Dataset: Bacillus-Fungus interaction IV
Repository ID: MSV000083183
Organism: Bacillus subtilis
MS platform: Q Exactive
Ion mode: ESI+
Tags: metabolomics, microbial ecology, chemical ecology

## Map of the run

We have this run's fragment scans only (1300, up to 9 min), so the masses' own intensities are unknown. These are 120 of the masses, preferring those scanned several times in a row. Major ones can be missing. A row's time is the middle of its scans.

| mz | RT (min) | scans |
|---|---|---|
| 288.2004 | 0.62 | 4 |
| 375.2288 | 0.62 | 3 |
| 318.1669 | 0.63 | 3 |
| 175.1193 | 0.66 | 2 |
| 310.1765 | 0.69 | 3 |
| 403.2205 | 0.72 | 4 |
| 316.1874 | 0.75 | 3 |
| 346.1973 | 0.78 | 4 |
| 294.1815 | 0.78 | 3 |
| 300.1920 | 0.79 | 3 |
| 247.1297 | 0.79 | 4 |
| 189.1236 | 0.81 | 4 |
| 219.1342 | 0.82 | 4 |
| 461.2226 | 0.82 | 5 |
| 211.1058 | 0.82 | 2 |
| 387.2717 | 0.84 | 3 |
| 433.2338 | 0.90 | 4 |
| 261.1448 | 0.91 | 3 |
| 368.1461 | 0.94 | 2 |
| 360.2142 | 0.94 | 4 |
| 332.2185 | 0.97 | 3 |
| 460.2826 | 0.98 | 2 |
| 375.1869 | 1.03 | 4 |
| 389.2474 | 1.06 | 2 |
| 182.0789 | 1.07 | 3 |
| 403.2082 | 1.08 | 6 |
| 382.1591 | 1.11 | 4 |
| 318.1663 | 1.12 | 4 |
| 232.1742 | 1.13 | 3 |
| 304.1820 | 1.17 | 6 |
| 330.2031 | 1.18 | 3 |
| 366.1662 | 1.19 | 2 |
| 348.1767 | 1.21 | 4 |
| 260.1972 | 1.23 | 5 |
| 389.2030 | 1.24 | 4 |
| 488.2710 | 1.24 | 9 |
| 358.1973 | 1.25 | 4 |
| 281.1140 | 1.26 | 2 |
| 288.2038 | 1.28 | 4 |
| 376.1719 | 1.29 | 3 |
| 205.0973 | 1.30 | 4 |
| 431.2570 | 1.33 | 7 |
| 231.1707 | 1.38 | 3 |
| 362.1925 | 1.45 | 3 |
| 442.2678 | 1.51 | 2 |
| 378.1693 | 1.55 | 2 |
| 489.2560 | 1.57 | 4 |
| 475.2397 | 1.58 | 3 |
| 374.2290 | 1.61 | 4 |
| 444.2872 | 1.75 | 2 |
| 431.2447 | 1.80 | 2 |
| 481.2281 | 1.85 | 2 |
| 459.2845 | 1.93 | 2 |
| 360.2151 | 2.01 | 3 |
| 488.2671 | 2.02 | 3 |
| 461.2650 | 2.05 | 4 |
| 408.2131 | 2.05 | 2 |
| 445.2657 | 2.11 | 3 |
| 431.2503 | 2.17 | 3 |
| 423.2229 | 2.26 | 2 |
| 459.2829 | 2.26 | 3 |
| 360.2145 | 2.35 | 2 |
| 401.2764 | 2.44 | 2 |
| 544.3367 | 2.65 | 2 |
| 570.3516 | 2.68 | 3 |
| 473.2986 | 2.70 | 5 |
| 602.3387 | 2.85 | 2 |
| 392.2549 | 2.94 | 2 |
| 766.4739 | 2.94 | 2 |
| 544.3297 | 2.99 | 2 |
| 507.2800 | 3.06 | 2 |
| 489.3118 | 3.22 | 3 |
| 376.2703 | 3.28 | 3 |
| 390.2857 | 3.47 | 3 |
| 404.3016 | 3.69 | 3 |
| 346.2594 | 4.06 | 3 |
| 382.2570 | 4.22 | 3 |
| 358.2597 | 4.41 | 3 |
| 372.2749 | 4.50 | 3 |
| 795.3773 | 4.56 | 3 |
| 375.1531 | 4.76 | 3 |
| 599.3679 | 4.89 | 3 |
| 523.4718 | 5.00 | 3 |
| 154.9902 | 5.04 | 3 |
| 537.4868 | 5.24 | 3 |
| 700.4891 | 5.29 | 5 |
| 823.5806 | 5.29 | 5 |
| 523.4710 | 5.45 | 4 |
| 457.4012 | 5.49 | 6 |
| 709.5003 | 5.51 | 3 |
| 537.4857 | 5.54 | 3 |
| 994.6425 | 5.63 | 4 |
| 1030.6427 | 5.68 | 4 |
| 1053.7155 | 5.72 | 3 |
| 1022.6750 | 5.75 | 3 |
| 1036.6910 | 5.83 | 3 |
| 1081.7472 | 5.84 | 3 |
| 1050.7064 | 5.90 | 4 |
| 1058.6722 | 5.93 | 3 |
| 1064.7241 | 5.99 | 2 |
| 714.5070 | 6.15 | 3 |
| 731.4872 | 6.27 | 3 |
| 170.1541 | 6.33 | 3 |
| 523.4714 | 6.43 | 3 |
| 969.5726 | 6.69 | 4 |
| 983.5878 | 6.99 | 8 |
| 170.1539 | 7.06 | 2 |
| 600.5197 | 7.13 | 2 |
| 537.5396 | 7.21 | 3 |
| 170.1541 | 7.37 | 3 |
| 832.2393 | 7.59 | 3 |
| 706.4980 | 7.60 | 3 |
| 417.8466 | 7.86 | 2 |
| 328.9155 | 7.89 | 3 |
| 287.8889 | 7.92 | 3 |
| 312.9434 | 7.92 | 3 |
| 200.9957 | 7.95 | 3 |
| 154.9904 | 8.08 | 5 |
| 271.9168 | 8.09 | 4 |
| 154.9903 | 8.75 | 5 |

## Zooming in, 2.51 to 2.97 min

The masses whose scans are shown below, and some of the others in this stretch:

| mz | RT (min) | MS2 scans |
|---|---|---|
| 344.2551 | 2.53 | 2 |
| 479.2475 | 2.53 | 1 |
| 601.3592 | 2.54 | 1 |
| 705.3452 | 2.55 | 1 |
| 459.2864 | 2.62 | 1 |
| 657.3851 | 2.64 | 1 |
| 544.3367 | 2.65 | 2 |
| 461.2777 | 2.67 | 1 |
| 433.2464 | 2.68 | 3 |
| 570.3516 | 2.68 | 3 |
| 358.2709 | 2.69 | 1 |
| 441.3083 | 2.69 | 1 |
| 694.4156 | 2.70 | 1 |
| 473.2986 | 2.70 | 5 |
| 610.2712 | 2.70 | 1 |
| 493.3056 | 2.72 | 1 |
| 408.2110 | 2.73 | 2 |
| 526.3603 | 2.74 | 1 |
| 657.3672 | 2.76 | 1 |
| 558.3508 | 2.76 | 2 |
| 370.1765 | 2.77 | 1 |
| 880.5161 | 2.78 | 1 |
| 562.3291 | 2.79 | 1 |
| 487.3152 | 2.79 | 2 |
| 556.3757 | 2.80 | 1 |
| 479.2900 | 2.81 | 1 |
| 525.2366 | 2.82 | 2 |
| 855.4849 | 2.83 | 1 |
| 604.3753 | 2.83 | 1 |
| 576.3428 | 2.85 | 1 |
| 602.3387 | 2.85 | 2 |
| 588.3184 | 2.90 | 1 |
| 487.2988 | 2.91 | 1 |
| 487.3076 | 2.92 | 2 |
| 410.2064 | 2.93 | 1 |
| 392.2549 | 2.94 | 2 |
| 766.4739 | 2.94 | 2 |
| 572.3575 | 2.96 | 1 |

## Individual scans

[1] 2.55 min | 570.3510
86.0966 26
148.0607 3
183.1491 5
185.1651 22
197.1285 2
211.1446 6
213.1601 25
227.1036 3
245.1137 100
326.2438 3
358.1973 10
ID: Fragments with one fitting formula: 86.0966 C5H12N+.

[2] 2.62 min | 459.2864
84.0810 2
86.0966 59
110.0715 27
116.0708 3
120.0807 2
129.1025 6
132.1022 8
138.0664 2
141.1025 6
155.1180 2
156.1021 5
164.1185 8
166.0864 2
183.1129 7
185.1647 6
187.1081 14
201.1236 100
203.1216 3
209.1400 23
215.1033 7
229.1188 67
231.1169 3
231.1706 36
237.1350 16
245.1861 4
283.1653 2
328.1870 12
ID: Fragments with one fitting formula: 141.1025 C7H13N2O+, 132.1022 C6H14NO2+, 129.1025 C6H13N2O+, 86.0966 C5H12N+.

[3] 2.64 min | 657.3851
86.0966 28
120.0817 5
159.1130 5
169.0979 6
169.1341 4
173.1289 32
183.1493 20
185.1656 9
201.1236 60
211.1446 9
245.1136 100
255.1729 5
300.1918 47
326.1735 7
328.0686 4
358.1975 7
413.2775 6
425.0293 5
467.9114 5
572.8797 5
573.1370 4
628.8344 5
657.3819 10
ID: Fragments with one fitting formula: 120.0817 C8H10N+, 86.0966 C5H12N+.

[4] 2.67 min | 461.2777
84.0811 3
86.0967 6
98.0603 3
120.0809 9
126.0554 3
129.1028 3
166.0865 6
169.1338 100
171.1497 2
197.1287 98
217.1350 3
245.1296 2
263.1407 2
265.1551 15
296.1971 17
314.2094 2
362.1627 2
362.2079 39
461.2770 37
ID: Fragments with one fitting formula: 169.1338 C9H17N2O+, 120.0809 C8H10N+, 86.0967 C5H12N+.

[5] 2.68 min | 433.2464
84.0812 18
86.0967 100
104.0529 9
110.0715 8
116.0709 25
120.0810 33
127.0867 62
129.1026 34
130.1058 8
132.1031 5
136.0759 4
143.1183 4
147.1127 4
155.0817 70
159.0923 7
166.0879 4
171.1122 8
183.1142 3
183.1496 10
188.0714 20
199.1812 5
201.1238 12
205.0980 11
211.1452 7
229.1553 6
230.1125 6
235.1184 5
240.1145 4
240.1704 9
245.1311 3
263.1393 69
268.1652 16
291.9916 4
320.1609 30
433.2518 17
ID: Ion C22H33N4O5+, likely [M+H]+ of C22H32N4O5; structure open. This scan alone may not settle the call.
Fragment ions: 84.0812: C5H10N+; 86.0967: C5H12N+; 110.0715: C5H8N3+; 116.0709: C5H10NO2+; 120.0810: C8H10N+; 127.0867: C6H11N2O+; 129.1026: C6H13N2O+; 143.1183: C7H15N2O+; 147.1127: C6H15N2O2+; 155.0817: C7H11N2O2+; 159.0923: C10H11N2+; 171.1122: C8H15N2O2+; 183.1496: C10H19N2O+; 188.0714: C11H10NO2+; 199.1812: C11H23N2O+; 201.1238: C9H17N2O3+; 205.0980: C11H13N2O2+; 211.1452: C11H19N2O2+; 229.1553: C11H21N2O3+; 230.1125: C9H16N3O4+; 235.1184: C11H15N4O2+ (C11H18O3 lost); 240.1704: C12H22N3O2+ (C10H11NO3 lost); 263.1393: C14H19N2O3+ (C8H14N2O2 lost); 268.1652: C13H22N3O3+ (C9H11NO2 lost); 320.1609: C16H22N3O4+ (C6H11NO lost)

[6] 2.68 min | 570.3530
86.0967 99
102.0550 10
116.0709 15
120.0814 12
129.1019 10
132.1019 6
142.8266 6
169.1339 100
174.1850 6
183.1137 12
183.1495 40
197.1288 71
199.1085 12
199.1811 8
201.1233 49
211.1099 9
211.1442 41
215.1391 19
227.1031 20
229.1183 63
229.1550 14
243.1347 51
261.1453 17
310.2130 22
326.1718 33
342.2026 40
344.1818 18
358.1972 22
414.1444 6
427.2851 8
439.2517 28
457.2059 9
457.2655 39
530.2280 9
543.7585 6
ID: Fragments with one fitting formula: 174.1850 C10H24NO+, 169.1339 C9H17N2O+, 120.0814 C8H10N+, 116.0709 C5H10NO2+, 102.0550 C4H8NO2+, 86.0967 C5H12N+.

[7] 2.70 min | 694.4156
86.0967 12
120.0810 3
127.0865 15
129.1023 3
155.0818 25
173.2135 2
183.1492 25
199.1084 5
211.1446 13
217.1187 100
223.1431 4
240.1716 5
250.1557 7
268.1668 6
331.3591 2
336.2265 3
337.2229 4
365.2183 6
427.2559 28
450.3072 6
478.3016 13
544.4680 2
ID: Tentative composition C33H56N7O9+.
Fragment ions: 86.0967: C5H12N+; 127.0865: C6H11N2O+; 155.0818: C7H11N2O2+; 183.1492: C10H19N2O+; 199.1084: C9H15N2O3+; 211.1446: C11H19N2O2+; 240.1716: C12H22N3O2+; 250.1557: C13H20N3O2+; 268.1668: C13H22N3O3+; 427.2559: C20H35N4O6+

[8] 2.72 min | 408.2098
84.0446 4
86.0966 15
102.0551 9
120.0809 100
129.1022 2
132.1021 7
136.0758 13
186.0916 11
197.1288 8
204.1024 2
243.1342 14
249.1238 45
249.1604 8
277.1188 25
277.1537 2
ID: Fragments with one fitting formula: 136.0758 C8H10NO+, 132.1021 C6H14NO2+, 120.0809 C8H10N+, 102.0551 C4H8NO2+, 86.0966 C5H12N+.

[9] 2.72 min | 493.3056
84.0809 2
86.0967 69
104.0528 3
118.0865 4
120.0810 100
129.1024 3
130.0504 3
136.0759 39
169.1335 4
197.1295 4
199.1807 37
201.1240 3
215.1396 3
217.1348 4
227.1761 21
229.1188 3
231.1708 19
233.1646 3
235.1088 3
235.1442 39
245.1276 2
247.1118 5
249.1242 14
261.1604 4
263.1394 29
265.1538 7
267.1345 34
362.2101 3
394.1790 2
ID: Tentative composition C22H45N4O6S+. This ion alone may not settle the call.
Fragment ions: 86.0967: C5H12N+; 118.0865: C5H12NO2+; 120.0810: C8H10N+; 136.0759: C8H10NO+; 199.1807: C11H23N2O+; 217.1348: C13H17N2O+; 227.1761: C12H23N2O2+; 231.1708: C11H23N2O3+; 235.1442: C13H19N2O2+; 249.1242: C13H17N2O3+; 263.1394: C14H19N2O3+; 265.1538: C14H21N2O3+; 267.1345: C13H19N2O4+

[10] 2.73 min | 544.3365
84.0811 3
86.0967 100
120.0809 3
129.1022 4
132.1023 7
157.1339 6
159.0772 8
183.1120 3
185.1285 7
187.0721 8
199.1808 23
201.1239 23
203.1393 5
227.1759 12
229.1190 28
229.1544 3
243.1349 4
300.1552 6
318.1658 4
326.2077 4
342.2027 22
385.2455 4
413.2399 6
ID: Ion C25H46N5O8+, likely [M+H]+ of C25H45N5O8; structure open. This scan alone may not settle the call.
Fragment ions: 86.0967: C5H12N+; 129.1022: C6H13N2O+; 132.1023: C6H14NO2+; 157.1339: C8H17N2O+; 159.0772: C6H11N2O3+; 185.1285: C9H17N2O2+; 187.0721: C7H11N2O4+; 199.1808: C11H23N2O+; 201.1239: C9H17N2O3+; 203.1393: C9H19N2O3+; 227.1759: C12H23N2O2+; 229.1190: C10H17N2O4+; 300.1552: C13H22N3O5+; 342.2027: C16H28N3O5+; 413.2399: C19H33N4O6+ (C6H13NO2 lost)

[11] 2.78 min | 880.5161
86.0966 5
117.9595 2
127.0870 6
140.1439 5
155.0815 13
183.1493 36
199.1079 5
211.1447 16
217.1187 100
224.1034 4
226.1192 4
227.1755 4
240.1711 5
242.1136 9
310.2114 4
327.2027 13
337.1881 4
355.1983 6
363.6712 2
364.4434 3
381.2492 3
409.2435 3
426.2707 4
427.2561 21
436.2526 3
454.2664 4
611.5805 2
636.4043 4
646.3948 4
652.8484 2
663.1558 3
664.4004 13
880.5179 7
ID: Fragments with one fitting formula: 140.1439 C9H18N+, 127.0870 C6H11N2O+, 86.0966 C5H12N+.

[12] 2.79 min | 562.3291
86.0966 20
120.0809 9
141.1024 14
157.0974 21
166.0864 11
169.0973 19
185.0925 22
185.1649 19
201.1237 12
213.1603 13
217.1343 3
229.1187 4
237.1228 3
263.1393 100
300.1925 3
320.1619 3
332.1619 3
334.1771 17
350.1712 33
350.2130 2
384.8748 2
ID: Fragments with one fitting formula: 157.0974 C7H13N2O2+, 141.1024 C7H13N2O+, 120.0809 C8H10N+, 86.0966 C5H12N+.

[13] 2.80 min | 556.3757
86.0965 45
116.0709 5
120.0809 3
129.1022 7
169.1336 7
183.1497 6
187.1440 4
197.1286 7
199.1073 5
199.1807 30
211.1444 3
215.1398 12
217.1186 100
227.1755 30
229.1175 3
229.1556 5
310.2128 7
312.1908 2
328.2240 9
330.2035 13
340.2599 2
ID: Fragments with one fitting formula: 116.0709 C5H10NO2+, 86.0965 C5H12N+. Tentative formulas, best first: C32H50N3O5+ 0.16.

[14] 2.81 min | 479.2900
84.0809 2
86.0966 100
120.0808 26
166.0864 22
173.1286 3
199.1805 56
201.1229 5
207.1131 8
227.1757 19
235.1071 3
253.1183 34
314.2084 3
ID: Tentative formulas, best first: C29H39N2O4+ 0.57. The first would be C29H38N2O4 as [M+H]+. If C29H39N2O4+: peaks explained: 253.1183 C12H17N2O4+, 227.1757 C12H23N2O2+, 207.1131 C11H15N2O2+, 201.1229 C9H17N2O3+, 199.1805 C11H23N2O+, 166.0864 C9H12NO2+, 120.0808 C8H10N+, 86.0966 C5H12N+.

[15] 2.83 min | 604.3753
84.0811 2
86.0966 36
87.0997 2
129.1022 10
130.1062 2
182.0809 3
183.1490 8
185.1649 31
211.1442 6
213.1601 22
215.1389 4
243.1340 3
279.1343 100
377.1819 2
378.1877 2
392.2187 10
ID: Fragments with one fitting formula: 86.0966 C5H12N+. Tentative formulas, best first: C36H50N3O5+ 0.23.

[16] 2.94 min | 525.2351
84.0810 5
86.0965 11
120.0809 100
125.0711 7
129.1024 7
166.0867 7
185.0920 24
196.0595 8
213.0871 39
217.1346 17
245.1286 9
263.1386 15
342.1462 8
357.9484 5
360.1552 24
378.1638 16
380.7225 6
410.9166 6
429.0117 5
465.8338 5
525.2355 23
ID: Tentative composition C27H33N4O7+.
Fragment ions: 84.0810: C5H10N+; 86.0965: C5H12N+; 120.0809: C8H10N+; 125.0711: C6H9N2O+; 129.1024: C6H13N2O+; 166.0867: C9H12NO2+; 185.0920: C8H13N2O3+; 213.0871: C9H13N2O4+; 217.1346: C13H17N2O+; 245.1286: C14H17N2O2+; 263.1386: C14H19N2O3+; 342.1462: C18H20N3O4+ (C9H13NO3 lost); 360.1552: C18H22N3O5+ (C9H11NO2 lost); 525.2355: precursor

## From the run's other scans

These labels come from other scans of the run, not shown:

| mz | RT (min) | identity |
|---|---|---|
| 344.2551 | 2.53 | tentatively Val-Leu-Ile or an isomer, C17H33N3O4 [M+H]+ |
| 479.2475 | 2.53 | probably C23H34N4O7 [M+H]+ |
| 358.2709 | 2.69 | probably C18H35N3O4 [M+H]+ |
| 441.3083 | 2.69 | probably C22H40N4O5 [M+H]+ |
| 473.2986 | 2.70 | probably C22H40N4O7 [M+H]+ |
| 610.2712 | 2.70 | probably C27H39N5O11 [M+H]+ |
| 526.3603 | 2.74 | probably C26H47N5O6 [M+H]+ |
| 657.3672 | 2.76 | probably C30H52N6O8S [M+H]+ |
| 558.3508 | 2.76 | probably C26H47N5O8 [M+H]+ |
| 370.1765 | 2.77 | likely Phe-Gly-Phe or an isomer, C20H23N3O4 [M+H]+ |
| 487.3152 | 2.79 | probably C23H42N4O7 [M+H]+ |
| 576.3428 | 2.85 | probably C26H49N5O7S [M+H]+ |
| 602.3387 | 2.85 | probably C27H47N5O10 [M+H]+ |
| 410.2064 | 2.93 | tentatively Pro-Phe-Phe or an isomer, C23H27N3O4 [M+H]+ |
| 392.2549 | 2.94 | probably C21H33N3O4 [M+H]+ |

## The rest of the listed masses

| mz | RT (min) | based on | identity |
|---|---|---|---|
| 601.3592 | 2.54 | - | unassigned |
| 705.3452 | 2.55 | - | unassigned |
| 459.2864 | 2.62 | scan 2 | unassigned |
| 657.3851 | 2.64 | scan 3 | unassigned |
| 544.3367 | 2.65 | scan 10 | probably C25H45N5O8 [M+H]+ |
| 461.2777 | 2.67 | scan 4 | unassigned |
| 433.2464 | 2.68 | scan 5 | probably C22H32N4O5 [M+H]+ |
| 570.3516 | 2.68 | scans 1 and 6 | unassigned |
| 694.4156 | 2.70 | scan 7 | tentatively C33H56N7O9+ |
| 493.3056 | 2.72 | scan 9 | tentatively C22H45N4O6S+ |
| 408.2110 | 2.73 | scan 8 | unassigned |
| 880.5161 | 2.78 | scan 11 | unassigned |
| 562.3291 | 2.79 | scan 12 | unassigned |
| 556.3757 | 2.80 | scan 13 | unassigned |
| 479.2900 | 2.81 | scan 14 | unassigned |
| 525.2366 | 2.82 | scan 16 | tentatively C27H33N4O7+ |
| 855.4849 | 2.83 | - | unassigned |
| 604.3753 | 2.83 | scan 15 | unassigned |
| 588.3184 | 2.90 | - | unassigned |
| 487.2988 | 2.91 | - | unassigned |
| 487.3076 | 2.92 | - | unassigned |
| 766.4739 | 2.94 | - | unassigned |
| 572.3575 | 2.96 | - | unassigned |